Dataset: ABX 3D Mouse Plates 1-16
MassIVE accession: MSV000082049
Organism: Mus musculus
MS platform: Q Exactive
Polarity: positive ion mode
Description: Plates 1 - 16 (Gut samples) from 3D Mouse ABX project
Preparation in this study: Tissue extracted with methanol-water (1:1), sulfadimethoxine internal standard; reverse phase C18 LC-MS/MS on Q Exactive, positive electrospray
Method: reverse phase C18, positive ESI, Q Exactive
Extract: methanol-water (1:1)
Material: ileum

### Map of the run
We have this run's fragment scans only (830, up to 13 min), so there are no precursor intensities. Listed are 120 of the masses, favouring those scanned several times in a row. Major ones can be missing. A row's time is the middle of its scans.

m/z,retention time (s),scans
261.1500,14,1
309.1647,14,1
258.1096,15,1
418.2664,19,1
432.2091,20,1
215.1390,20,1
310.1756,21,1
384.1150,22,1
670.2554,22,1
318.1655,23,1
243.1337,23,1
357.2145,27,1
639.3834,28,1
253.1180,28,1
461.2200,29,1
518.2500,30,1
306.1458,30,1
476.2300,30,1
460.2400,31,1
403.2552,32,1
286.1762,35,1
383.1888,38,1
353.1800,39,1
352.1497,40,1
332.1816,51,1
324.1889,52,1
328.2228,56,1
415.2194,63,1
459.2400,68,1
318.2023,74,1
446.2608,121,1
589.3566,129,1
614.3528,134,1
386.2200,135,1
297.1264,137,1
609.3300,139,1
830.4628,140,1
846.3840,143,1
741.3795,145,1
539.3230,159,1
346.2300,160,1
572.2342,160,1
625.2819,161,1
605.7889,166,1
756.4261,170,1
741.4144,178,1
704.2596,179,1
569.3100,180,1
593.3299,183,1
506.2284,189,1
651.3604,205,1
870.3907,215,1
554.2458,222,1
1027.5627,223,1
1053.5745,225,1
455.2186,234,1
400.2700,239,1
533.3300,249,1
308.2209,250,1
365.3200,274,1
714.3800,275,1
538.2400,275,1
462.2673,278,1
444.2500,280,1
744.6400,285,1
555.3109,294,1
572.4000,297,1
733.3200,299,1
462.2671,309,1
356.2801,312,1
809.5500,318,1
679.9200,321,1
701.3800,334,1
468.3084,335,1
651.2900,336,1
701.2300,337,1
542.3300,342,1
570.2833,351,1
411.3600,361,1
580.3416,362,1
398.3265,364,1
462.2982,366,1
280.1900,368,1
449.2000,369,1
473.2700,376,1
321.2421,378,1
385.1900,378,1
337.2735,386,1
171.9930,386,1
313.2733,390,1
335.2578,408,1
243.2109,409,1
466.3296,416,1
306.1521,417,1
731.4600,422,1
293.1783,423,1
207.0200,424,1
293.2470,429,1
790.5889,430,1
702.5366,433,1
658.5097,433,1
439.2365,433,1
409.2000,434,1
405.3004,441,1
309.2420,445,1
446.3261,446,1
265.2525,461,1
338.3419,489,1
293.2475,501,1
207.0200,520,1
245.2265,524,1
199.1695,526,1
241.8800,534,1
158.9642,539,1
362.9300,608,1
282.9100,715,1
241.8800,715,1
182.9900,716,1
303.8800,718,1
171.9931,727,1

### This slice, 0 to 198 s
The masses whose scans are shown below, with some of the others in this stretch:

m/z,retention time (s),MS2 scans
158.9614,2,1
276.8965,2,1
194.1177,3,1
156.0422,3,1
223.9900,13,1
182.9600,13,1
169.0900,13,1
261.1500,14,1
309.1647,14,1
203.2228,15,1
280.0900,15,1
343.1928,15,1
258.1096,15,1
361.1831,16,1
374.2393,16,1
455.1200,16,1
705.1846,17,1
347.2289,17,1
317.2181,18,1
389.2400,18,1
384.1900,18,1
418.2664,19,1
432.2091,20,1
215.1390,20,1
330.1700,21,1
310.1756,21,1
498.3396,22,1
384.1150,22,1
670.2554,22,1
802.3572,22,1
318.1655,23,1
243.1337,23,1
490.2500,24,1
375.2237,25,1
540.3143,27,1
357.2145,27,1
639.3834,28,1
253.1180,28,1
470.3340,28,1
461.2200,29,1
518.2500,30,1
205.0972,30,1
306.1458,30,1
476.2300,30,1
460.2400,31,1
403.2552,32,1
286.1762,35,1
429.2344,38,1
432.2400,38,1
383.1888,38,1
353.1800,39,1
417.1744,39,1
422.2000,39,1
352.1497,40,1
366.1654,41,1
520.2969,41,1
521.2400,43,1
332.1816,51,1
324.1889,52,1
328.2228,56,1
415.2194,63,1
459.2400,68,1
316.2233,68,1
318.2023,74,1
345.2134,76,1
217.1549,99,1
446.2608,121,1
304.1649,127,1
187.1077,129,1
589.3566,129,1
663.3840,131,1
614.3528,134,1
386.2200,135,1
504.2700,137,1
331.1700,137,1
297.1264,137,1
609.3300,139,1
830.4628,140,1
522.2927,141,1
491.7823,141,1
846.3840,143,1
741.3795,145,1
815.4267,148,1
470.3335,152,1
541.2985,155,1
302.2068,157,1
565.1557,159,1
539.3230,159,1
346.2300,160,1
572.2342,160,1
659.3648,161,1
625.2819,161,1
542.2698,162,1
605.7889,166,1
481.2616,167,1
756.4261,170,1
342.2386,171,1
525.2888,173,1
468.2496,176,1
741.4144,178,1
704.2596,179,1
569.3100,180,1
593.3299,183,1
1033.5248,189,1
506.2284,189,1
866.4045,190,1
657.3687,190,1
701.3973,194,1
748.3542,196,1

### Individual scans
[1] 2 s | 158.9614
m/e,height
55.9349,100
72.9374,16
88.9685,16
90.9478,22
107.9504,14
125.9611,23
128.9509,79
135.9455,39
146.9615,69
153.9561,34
Reads as salt cluster ion. Estimated probability 0.80.

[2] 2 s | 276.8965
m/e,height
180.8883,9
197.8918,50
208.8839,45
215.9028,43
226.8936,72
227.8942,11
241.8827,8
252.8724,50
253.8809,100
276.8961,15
Reads as inorganic or metal-containing ion. Estimated probability 0.80.

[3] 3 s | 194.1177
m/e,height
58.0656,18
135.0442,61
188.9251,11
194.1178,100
Tentatively (4-carboxyphenyl)methyl-trimethylazanium, C[N+](C)(C)Cc1ccc(C(=O)O)cc1 (C11H16NO2, [M]+). Estimated probability 0.57.
Ranked candidates for C11H16NO2 [M]+:
(4-carboxyphenyl)methyl-trimethylazanium, C[N+](C)(C)Cc1ccc(C(=O)O)cc1: 0.57
(3-carboxyphenyl)methyl-trimethylazanium, C[N+](C)(C)Cc1cccc(C(=O)O)c1: 0.06
something else: 0.37
Assigned peaks:
58.0656 = C3H8N+ loss of C8H8O2
135.0442 = C8H7O2+ loss of C3H9N
194.1178 = C11H16NO2+ (precursor)

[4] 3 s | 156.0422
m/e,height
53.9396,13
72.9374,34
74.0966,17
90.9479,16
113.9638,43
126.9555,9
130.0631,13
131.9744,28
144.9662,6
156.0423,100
Reads as inorganic or metal-containing ion. This scan alone may not settle the call. Estimated probability 0.78.

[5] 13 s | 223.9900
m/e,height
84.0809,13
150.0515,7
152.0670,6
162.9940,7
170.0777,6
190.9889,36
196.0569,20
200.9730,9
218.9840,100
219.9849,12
No confident match or formula.

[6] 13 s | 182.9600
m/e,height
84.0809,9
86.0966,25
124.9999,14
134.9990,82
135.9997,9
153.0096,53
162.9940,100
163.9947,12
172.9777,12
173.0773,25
Unassigned.

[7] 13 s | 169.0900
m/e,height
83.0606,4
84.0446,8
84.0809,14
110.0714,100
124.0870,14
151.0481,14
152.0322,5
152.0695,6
Unknown.

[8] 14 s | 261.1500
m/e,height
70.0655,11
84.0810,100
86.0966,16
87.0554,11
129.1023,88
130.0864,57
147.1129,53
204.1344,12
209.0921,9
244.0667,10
Small ions: 70.0655 C4H8N+.

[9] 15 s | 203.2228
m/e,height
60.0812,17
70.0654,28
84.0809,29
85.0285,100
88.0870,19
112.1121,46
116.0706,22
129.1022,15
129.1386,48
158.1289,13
Best structure, with high confidence: Spermine, NCCCNCCCCNCCCN (C10H26N4, [M+H]+). Some main peaks are unassigned, so the spectrum may be mixed.

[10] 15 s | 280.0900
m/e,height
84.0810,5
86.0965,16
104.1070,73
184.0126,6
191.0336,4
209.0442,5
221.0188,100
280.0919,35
Ion formula probably C10H15N3NaO5+. Another ion of the same compound would help confirm this.

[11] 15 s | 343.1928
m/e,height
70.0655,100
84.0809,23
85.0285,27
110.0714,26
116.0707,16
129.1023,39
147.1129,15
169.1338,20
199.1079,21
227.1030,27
Small ions: 129.1023 C6H13N2O+, 116.0707 C5H10NO2+, 110.0714 C5H8N3+, 85.0285 C4H5O2+, 84.0809 C5H10N+, 70.0655 C4H8N+. Often a marker: 110.0714 (histidine immonium), 84.0809 (lysine or pipecolate immonium), 70.0655 (proline immonium); isomers are possible.

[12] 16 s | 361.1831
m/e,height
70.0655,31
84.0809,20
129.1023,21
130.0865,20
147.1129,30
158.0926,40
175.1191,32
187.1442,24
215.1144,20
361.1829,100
Ion C13H25N6O6+, likely [M+H]+ of C13H24N6O6; structure open. Estimated probability 0.91. Class: Polypeptides. This scan alone may not settle the call.
Assigned peaks:
70.0655 = C4H8N+
84.0809 = C5H10N+
129.1023 = C6H13N2O+
130.0865 = C6H12NO2+
147.1129 = C6H15N2O2+
158.0926 = C6H12N3O2+
175.1191 = C6H15N4O2+ loss of C7H10N2O4
187.1442 = C9H19N2O2+ loss of C4H6N4O4
215.1144 = C8H15N4O3+ loss of C5H10N2O3
361.1829 = C13H25N6O6+ (precursor)

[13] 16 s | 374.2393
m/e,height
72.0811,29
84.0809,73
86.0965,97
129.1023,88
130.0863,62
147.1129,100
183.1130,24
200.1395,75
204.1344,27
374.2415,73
Tentatively asparagylleucyllysine, CC(C)CC(NC(=O)C(N)CC(N)=O)C(=O)NC(CCCCN)C(=O)O or a related isomer (C16H31N5O5, [M+H]+). Estimated probability 0.52. Class: Polypeptides.
Ranked candidates for C16H31N5O5 [M+H]+:
asparagylleucyllysine, CC(C)CC(NC(=O)C(N)CC(N)=O)C(=O)NC(CCCCN)C(=O)O: 0.21
asparagylisoleucyllysine, CCC(C)C(NC(=O)C(N)CC(N)=O)C(=O)NC(CCCCN)C(=O)O: 0.07
something else: 0.72
Assigned peaks:
72.0811 = C4H10N+
84.0809 = C5H10N+
86.0965 = C5H12N+
129.1023 = C6H13N2O+
130.0863 = C6H12NO2+
147.1129 = C6H15N2O2+
183.1130 = C9H15N2O2+ loss of C7H17N3O3
200.1395 = C9H18N3O2+ loss of C7H14N2O3
204.1344 = C8H18N3O3+ loss of C8H14N2O2
374.2415 = C16H32N5O5+ (precursor)

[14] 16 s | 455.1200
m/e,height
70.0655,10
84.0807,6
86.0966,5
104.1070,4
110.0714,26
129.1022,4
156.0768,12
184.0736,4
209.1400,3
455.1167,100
Ranked ion formulas (unconfirmed): C21H19N4O8+, score 0.23. Small ions: 156.0768 C6H10N3O2+, 129.1022 C6H13N2O+, 110.0714 C5H8N3+, 104.1070 C5H14NO+, 86.0966 C5H12N+, 84.0807 C5H10N+, 70.0655 C4H8N+. Often a marker: 110.0714 (histidine immonium), 84.0807 (lysine or pipecolate immonium), 70.0655 (proline immonium); isomers are possible.

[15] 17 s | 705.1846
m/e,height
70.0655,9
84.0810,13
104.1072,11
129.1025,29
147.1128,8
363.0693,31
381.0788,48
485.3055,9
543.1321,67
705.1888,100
Mass differences fit C6H10O5 to 543.1321, C12H20O10 to 381.0788. Small ions: 147.1128 C6H15N2O2+, 129.1025 C6H13N2O+, 104.1072 C5H14NO+, 84.0810 C5H10N+, 70.0655 C4H8N+. Often a marker: 104.1072 (choline), 84.0810 (lysine or pipecolate immonium); isomers are possible.

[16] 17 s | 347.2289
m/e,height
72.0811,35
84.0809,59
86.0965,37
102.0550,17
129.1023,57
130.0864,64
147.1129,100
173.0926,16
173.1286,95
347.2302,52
Ion C15H31N4O5+, likely [M+H]+ of C15H30N4O5; structure open. Estimated probability 0.99. Class: Polypeptides.
Ranked candidates for C15H30N4O5 [M+H]+:
isoleucylseryllysine, CCC(C)C(N)C(=O)NC(CO)C(=O)NC(CCCCN)C(=O)O: 0.13
Leu-Ser-Lys, CC(C)CC(N)C(=O)NC(CO)C(=O)NC(CCCCN)C(=O)O: 0.09
serylisoleucyllysine, CCC(C)C(NC(=O)C(N)CO)C(=O)NC(CCCCN)C(=O)O: 0.06
serylleucyllysine, CC(C)CC(NC(=O)C(N)CO)C(=O)NC(CCCCN)C(=O)O: 0.05
something else: 0.67
Assigned peaks:
72.0811 = C4H10N+
84.0809 = C5H10N+
86.0965 = C5H12N+
102.0550 = C4H8NO2+
129.1023 = C6H13N2O+
130.0864 = C6H12NO2+
147.1129 = C6H15N2O2+
173.0926 = C7H13N2O3+ loss of C8H18N2O2
173.1286 = C8H17N2O2+ loss of C7H14N2O3
347.2302 = C15H31N4O5+ (precursor)

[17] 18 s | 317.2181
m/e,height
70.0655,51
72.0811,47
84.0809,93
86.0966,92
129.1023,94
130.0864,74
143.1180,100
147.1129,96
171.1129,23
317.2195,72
Ion C14H29N4O4+, likely [M+H]+ of C14H28N4O4; structure open. Estimated probability 0.99. Class: Polypeptides.
Ranked candidates for C14H28N4O4 [M+H]+:
leucylglycyllysine, CC(C)CC(N)C(=O)NCC(=O)NC(CCCCN)C(=O)O: 0.09
isoleucylglycyllysine, CCC(C)C(N)C(=O)NCC(=O)NC(CCCCN)C(=O)O: 0.07
glycylisoleucyllysine, CCC(C)C(NC(=O)CN)C(=O)NC(CCCCN)C(=O)O: 0.04
something else: 0.80
Assigned peaks:
70.0655 = C4H8N+
72.0811 = C4H10N+
84.0809 = C5H10N+
86.0966 = C5H12N+
129.1023 = C6H13N2O+ loss of C8H16N2O3
130.0864 = C6H12NO2+ loss of C8H17N3O2
143.1180 = C7H15N2O+ loss of C7H14N2O3
147.1129 = C6H15N2O2+ loss of C8H14N2O2
171.1129 = C8H15N2O2+ loss of C6H14N2O2
317.2195 = C14H29N4O4+ (precursor)

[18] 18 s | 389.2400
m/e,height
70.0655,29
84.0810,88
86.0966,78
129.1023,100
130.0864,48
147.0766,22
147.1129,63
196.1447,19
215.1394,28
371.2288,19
Tentatively glutamylleucyllysine, CC(C)CC(NC(=O)C(N)CCC(=O)O)C(=O)NC(CCCCN)C(=O)O or a related isomer (C17H32N4O6, [M+H]+). Estimated probability 0.52. Class: Polypeptides.
Ranked candidates for C17H32N4O6 [M+H]+:
glutamylleucyllysine, CC(C)CC(NC(=O)C(N)CCC(=O)O)C(=O)NC(CCCCN)C(=O)O: 0.21
leucylglutamyllysine, CC(C)CC(N)C(=O)NC(CCC(=O)O)C(=O)NC(CCCCN)C(=O)O: 0.09
glutamylisoleucyllysine, CCC(C)C(NC(=O)C(N)CCC(=O)O)C(=O)NC(CCCCN)C(=O)O: 0.06
IEK, CCC(C)C(N)C(=O)NC(CCC(=O)O)C(=O)NC(CCCCN)C(=O)O: 0.04
something else: 0.60
Assigned peaks:
70.0655 = C4H8N+
84.0810 = C5H10N+
86.0966 = C5H12N+
129.1023 = C6H13N2O+
130.0864 = C6H12NO2+
147.0766 = C5H11N2O3+
147.1129 = C6H15N2O2+
196.1447 = C10H18N3O+ loss of C7H15NO5
215.1394 = C10H19N2O3+ loss of C7H14N2O3
371.2288 = C17H31N4O5+ loss of H2O

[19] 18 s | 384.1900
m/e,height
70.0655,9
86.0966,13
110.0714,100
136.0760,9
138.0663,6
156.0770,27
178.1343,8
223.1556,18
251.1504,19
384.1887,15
Tentatively CC(C)CC(NC(=O)C(Cc1cnc[nH]1)NC(=O)C(N)CC(=O)O)C(=O)O or a related isomer (C16H25N5O6, [M+H]+). Estimated probability 0.52. Class: Polypeptides.
Assigned peaks:
70.0655 = C4H8N+
86.0966 = C5H12N+
110.0714 = C5H8N3+
136.0760 = C8H10NO+
138.0663 = C6H8N3O+
156.0770 = C6H10N3O2+
178.1343 = C10H16N3+
223.1556 = C11H19N4O+ loss of C5H7NO5
251.1504 = C12H19N4O2+ loss of C4H7NO4
384.1887 = C16H26N5O6+ (precursor)

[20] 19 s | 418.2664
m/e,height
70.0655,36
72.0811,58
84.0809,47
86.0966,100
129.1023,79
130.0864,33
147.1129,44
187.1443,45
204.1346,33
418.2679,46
Ion formula probably C18H36N5O6+. Estimated probability 0.59.
Assigned peaks:
70.0655 = C4H8N+
72.0811 = C4H10N+
84.0809 = C5H10N+
86.0966 = C5H12N+
129.1023 = C6H13N2O+
130.0864 = C6H12NO2+
147.1129 = C6H15N2O2+
187.1443 = C9H19N2O2+
204.1346 = C8H18N3O3+
418.2679 = C18H36N5O6+ (precursor)

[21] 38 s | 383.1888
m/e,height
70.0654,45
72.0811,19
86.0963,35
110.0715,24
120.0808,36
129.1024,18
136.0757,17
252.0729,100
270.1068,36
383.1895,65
Ion formula probably C15H28N4NaO6+. Estimated probability 0.69.
Assigned peaks:
70.0654 = C4H8N+
72.0811 = C4H10N+
86.0963 = C5H12N+
110.0715 = C5H8N3+
120.0808 = C8H10N+
129.1024 = C6H13N2O+
136.0757 = C8H10NO+
252.0729 = C9H13N2NaO5+•
270.1068 = C9H17N3NaO5+ loss of C6H11NO
383.1895 = C15H28N4NaO6+ (precursor)

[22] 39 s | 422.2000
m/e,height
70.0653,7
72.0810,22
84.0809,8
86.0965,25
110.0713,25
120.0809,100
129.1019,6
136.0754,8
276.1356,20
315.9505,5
The ion is C17H29N5NaO6+. Another ion of the same compound would help confirm this. Estimated probability 0.90.
Assigned peaks:
70.0653 = C4H8N+
72.0810 = C4H10N+
84.0809 = C5H10N+
86.0965 = C5H12N+
110.0713 = C5H8N3+
120.0809 = C8H10N+
129.1019 = C6H13N2O+
136.0754 = C8H10NO+
276.1356 = C14H18N3O3+

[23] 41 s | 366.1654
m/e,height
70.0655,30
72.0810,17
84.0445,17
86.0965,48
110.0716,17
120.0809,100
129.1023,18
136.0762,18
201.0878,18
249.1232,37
Ion C17H24N3O6+, likely [M+H]+ of C17H23N3O6; structure open. Estimated probability 0.88.
Assigned peaks:
70.0655 = C4H8N+
72.0810 = C4H10N+
84.0445 = C4H6NO+
86.0965 = C5H12N+
110.0716 = C5H8N3+
120.0809 = C8H10N+
129.1023 = C6H13N2O+
136.0762 = C8H10NO+
201.0878 = C8H13N2O4+ loss of C9H11NO2
249.1232 = C13H17N2O3+ loss of C4H7NO3

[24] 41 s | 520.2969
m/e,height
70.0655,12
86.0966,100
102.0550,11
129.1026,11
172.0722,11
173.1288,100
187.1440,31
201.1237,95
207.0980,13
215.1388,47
Ion C22H42N5O9+, likely [M+H]+ of C22H41N5O9; structure open. Estimated probability 0.81.
Assigned peaks:
70.0655 = C4H8N+
86.0966 = C5H12N+
102.0550 = C4H8NO2+
129.1026 = C6H13N2O+
172.0722 = C6H10N3O3+
173.1288 = C8H17N2O2+
187.1440 = C9H19N2O2+
201.1237 = C9H17N2O3+
207.0980 = C7H15N2O5+
215.1388 = C10H19N2O3+

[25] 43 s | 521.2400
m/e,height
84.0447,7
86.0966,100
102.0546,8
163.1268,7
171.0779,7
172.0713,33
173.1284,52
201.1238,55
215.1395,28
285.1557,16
Small ions: 172.0713 C6H10N3O3+, 102.0546 C4H8NO2+, 86.0966 C5H12N+, 84.0447 C4H6NO+. Often a marker: 86.0966 (leucine or isoleucine immonium); isomers are possible.

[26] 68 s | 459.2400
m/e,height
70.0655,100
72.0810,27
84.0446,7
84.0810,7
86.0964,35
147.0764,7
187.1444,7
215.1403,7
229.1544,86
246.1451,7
Small ions: 147.0764 C5H11N2O3+, 86.0964 C5H12N+, 84.0810 C5H10N+, 84.0446 C4H6NO+, 72.0810 C4H10N+, 70.0655 C4H8N+. Often a marker: 86.0964 (leucine or isoleucine immonium), 70.0655 (proline immonium); isomers are possible.

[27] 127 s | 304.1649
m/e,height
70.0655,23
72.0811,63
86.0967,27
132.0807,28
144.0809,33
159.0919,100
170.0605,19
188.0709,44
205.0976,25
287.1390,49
Likely Val-trp, CC(C)C(N)C(=O)NC(Cc1c[nH]c2ccccc12)C(=O)O or a close isomer (C16H21N3O3, [M+H]+). Estimated probability 0.75. Class: Carboxylic acids and derivatives.
Assigned peaks:
70.0655 = C4H8N+
72.0811 = C4H10N+
86.0967 = C5H12N+
132.0807 = C9H10N+ loss of C7H12N2O3
144.0809 = C10H10N+ loss of C6H12N2O3
159.0919 = C10H11N2+ loss of C6H11NO3
170.0605 = C11H8NO+ loss of C5H14N2O2
188.0709 = C11H10NO2+ loss of C5H12N2O
205.0976 = C11H13N2O2+ loss of C5H9NO
287.1390 = C16H19N2O3+ loss of NH3

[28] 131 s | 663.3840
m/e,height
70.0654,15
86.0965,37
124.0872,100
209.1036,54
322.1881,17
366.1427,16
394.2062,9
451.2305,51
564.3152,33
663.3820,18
Small ions: 124.0872 C6H10N3+, 86.0965 C5H12N+, 70.0654 C4H8N+. Often a marker: 86.0965 (leucine or isoleucine immonium), 70.0654 (proline immonium); isomers are possible.

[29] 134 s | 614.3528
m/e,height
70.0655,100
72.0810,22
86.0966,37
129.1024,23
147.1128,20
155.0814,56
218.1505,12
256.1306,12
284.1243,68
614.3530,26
Ion formula probably C27H48N7O9+. Estimated probability 0.70.
Assigned peaks:
70.0655 = C4H8N+
72.0810 = C4H10N+
86.0966 = C5H12N+
129.1024 = C6H13N2O+
147.1128 = C6H15N2O2+
155.0814 = C7H11N2O2+
218.1505 = C9H20N3O3+
284.1243 = C12H18N3O5+
614.3530 = C27H48N7O9+ (precursor)

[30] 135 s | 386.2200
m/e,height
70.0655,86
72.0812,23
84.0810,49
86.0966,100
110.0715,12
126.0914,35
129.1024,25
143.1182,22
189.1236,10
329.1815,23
Small ions: 143.1182 C7H15N2O+, 129.1024 C6H13N2O+, 126.0914 C7H12NO+, 110.0715 C5H8N3+, 86.0966 C5H12N+, 84.0810 C5H10N+, 72.0812 C4H10N+, 70.0655 C4H8N+. Often a marker: 86.0966 (leucine or isoleucine immonium), 84.0810 (lysine or pipecolate immonium), 70.0655 (proline immonium); isomers are possible.

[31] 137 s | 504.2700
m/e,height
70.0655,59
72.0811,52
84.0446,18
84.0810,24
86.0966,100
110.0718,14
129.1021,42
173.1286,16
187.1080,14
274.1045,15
Ranked ion formulas (unconfirmed): C26H38N3O7+, score 0.39. Small ions: 173.1286 C8H17N2O2+, 86.0966 C5H12N+, 84.0810 C5H10N+, 84.0446 C4H6NO+, 72.0811 C4H10N+, 70.0655 C4H8N+. Often a marker: 86.0966 (leucine or isoleucine immonium), 84.0810 (lysine or pipecolate immonium), 84.0446 (glutamate or glutamine fragment); isomers are possible.

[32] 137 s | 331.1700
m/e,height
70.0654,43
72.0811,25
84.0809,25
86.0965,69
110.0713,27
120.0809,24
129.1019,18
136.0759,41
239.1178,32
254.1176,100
Small ions: 136.0759 C8H10NO+, 120.0809 C8H10N+, 110.0713 C5H8N3+, 86.0965 C5H12N+, 84.0809 C5H10N+, 72.0811 C4H10N+, 70.0654 C4H8N+. Often a marker: 136.0759 (tyrosine immonium), 120.0809 (phenylalanine immonium), 110.0713 (histidine immonium); isomers are possible.

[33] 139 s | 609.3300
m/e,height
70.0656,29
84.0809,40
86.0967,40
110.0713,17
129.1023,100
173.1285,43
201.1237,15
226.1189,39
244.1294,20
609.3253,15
Ion formula probably C25H46N8NaO8+. Another ion of the same compound would help confirm this. Estimated probability 0.67.
Assigned peaks:
70.0656 = C4H8N+
84.0809 = C5H10N+
86.0967 = C5H12N+
110.0713 = C5H8N3+
129.1023 = C6H13N2O+
173.1285 = C8H17N2O2+
201.1237 = C9H17N2O3+
226.1189 = C10H16N3O3+

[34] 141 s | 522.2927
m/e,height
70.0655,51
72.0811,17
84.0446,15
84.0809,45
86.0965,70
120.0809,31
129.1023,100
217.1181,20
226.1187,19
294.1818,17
Ion C25H40N5O7+, likely [M+H]+ of C25H39N5O7; structure open. Estimated probability 0.71.
Assigned peaks:
70.0655 = C4H8N+
72.0811 = C4H10N+
84.0446 = C4H6NO+
84.0809 = C5H10N+
86.0965 = C5H12N+
120.0809 = C8H10N+
129.1023 = C6H13N2O+
217.1181 = C9H17N2O4+
226.1187 = C10H16N3O3+
294.1818 = C15H24N3O3+

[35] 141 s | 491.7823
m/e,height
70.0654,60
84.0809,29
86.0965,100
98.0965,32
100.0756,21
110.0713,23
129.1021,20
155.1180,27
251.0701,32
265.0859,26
Small ions: 155.1180 C8H15N2O+, 110.0713 C5H8N3+, 100.0756 C5H10NO+, 98.0965 C6H12N+, 86.0965 C5H12N+, 84.0809 C5H10N+, 70.0654 C4H8N+. Often a marker: 110.0713 (histidine immonium), 86.0965 (leucine or isoleucine immonium), 84.0809 (lysine or pipecolate immonium); isomers are possible.

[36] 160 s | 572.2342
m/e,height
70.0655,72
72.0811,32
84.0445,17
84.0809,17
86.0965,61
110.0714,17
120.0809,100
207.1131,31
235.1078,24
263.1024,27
Small ions: 120.0809 C8H10N+, 110.0714 C5H8N3+, 86.0965 C5H12N+, 84.0809 C5H10N+, 84.0445 C4H6NO+, 72.0811 C4H10N+, 70.0655 C4H8N+. Often a marker: 120.0809 (phenylalanine immonium), 110.0714 (histidine immonium), 86.0965 (leucine or isoleucine immonium); isomers are possible.

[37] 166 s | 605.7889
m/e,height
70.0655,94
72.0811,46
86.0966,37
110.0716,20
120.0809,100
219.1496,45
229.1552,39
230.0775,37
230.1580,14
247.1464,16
Small ions: 120.0809 C8H10N+, 110.0716 C5H8N3+, 86.0966 C5H12N+, 72.0811 C4H10N+, 70.0655 C4H8N+. Often a marker: 120.0809 (phenylalanine immonium), 110.0716 (histidine immonium), 70.0655 (proline immonium); isomers are possible.

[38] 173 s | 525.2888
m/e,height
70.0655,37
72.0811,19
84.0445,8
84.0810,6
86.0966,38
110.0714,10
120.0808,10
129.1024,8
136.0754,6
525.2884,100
Ranked ion formulas (unconfirmed): C29H41N4O3S+, score 0.16. Small ions: 129.1024 C6H13N2O+, 120.0808 C8H10N+, 110.0714 C5H8N3+, 86.0966 C5H12N+, 84.0810 C5H10N+, 84.0445 C4H6NO+, 72.0811 C4H10N+, 70.0655 C4H8N+. Often a marker: 120.0808 (phenylalanine immonium), 110.0714 (histidine immonium), 86.0966 (leucine or isoleucine immonium); isomers are possible.

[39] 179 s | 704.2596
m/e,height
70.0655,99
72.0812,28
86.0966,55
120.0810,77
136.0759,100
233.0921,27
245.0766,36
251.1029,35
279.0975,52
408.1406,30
Ranked ion formulas (unconfirmed): C38H39N3NaO9+, score 0.18. Small ions: 136.0759 C8H10NO+, 120.0810 C8H10N+, 86.0966 C5H12N+, 72.0812 C4H10N+, 70.0655 C4H8N+. Often a marker: 136.0759 (tyrosine immonium), 120.0810 (phenylalanine immonium), 86.0966 (leucine or isoleucine immonium); isomers are possible.

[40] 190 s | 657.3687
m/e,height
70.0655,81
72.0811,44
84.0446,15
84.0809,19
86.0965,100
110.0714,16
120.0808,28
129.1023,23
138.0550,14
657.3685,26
Small ions: 138.0550 C7H8NO2+, 129.1023 C6H13N2O+, 120.0808 C8H10N+, 110.0714 C5H8N3+, 86.0965 C5H12N+, 84.0809 C5H10N+, 84.0446 C4H6NO+, 72.0811 C4H10N+, 70.0655 C4H8N+. Often a marker: 120.0808 (phenylalanine immonium), 110.0714 (histidine immonium), 86.0965 (leucine or isoleucine immonium); isomers are possible.

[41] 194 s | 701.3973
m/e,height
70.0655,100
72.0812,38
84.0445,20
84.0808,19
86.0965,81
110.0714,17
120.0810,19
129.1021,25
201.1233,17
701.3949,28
Ion formula probably C34H53N8O8+. Another ion of the same compound would help confirm this. Estimated probability 0.62.
Assigned peaks:
70.0655 = C4H8N+
72.0812 = C4H10N+
84.0445 = C4H6NO+
84.0808 = C5H10N+
86.0965 = C5H12N+
110.0714 = C5H8N3+
120.0810 = C8H10N+
129.1021 = C6H13N2O+
201.1233 = C9H17N2O3+
701.3949 = C34H53N8O8+ (precursor)

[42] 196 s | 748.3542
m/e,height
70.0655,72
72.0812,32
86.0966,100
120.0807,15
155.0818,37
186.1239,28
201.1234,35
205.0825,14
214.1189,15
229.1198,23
Small ions: 155.0818 C7H11N2O2+, 120.0807 C8H10N+, 86.0966 C5H12N+, 72.0812 C4H10N+, 70.0655 C4H8N+. Often a marker: 86.0966 (leucine or isoleucine immonium), 70.0655 (proline immonium); isomers are possible.

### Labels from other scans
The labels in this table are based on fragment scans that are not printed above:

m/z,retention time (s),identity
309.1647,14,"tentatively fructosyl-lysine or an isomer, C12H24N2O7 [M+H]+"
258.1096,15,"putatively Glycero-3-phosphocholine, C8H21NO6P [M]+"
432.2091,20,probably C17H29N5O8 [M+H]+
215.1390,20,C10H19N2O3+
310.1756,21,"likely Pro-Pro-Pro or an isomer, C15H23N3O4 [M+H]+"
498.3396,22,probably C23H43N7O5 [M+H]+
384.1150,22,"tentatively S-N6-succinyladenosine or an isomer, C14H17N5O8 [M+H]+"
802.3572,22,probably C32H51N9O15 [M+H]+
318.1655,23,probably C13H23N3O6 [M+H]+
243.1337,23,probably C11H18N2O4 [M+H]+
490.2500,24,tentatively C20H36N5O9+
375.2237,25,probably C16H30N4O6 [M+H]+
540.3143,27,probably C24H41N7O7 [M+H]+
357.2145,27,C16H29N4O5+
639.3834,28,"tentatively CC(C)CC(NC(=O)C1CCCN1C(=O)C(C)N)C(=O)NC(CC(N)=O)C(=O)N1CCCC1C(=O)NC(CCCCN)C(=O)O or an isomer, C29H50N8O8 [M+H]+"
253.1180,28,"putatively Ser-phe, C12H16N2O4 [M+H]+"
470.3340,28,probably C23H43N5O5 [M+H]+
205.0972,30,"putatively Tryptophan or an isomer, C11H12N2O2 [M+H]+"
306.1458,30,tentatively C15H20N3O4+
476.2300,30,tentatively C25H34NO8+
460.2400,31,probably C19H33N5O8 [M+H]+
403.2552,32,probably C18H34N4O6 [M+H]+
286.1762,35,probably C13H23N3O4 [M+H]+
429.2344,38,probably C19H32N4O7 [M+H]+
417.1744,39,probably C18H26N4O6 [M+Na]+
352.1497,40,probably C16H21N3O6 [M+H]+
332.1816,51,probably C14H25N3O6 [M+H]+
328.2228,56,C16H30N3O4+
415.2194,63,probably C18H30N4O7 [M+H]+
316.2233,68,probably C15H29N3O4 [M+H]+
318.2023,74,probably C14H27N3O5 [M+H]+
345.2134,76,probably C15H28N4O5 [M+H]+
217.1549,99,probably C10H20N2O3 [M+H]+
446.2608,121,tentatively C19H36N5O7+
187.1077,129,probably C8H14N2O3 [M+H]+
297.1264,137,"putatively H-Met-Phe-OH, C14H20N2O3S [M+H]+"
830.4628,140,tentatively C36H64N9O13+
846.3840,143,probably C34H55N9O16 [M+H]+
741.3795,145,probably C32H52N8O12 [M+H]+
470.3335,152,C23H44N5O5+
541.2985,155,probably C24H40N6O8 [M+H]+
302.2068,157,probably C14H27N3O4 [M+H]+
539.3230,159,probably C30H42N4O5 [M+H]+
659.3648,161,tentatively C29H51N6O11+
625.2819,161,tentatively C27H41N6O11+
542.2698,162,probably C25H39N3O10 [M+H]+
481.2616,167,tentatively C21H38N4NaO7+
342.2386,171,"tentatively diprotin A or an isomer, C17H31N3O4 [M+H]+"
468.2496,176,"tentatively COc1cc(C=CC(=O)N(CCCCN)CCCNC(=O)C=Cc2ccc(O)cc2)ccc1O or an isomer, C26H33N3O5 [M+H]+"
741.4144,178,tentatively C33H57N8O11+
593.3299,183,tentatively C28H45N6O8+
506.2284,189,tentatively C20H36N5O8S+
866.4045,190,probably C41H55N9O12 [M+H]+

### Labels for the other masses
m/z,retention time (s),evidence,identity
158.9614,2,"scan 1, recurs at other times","probably a salt cluster ion (perhaps background, or a peak's tail)"
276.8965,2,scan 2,probably an inorganic or metal-containing ion
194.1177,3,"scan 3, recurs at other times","tentatively (4-carboxyphenyl)methyl-trimethylazanium, C11H16NO2 [M]+, usually a lab contaminant (perhaps background, or a peak's tail)"
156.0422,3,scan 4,probably an inorganic or metal-containing ion
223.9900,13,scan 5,not assigned
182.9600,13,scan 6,not assigned
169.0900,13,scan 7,not assigned
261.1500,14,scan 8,not assigned
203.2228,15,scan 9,"likely Spermine, C10H26N4 [M+H]+ (the spectrum may be mixed)"
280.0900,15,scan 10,tentatively C10H15N3NaO5+
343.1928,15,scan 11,not assigned
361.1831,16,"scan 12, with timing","probably C13H24N6O6 [M+H]+, though it may just be [M+2Na-H]+ of the molecule that gives 317.2181 (C14H28N4O4)"
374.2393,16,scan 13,"tentatively asparagylleucyllysine or an isomer, C16H31N5O5 [M+H]+"
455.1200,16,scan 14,not assigned
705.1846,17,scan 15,not assigned
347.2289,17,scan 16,probably C15H30N4O5 [M+H]+
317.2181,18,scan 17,probably C14H28N4O4 [M+H]+
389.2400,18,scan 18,"tentatively glutamylleucyllysine or an isomer, C17H32N4O6 [M+H]+"
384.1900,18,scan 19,"tentatively CC(C)CC(NC(=O)C(Cc1cnc[nH]1)NC(=O)C(N)CC(=O)O)C(=O)O or an isomer, C16H25N5O6 [M+H]+"
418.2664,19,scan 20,tentatively C18H36N5O6+
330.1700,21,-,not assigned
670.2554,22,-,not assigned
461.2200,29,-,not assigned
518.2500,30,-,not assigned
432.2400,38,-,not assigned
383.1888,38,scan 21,tentatively C15H28N4NaO6+
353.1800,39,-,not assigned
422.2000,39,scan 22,probably C17H29N5NaO6+
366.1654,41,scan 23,probably C17H23N3O6 [M+H]+
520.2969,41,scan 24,probably C22H41N5O9 [M+H]+
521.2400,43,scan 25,not assigned
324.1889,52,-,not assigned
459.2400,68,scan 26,not assigned
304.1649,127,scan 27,"likely Val-trp or an isomer, C16H21N3O3 [M+H]+"
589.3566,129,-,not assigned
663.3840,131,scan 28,not assigned
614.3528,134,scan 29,tentatively C27H48N7O9+
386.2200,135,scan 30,not assigned
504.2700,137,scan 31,not assigned
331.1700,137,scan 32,not assigned
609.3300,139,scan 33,tentatively C25H46N8NaO8+
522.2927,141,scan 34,probably C25H39N5O7 [M+H]+
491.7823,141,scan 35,not assigned
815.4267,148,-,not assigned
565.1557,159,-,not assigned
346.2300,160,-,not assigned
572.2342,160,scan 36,not assigned
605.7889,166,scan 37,not assigned
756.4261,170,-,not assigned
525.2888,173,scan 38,not assigned
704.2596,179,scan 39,not assigned
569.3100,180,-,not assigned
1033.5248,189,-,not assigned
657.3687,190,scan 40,not assigned
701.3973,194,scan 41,tentatively C34H53N8O8+
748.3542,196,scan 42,not assigned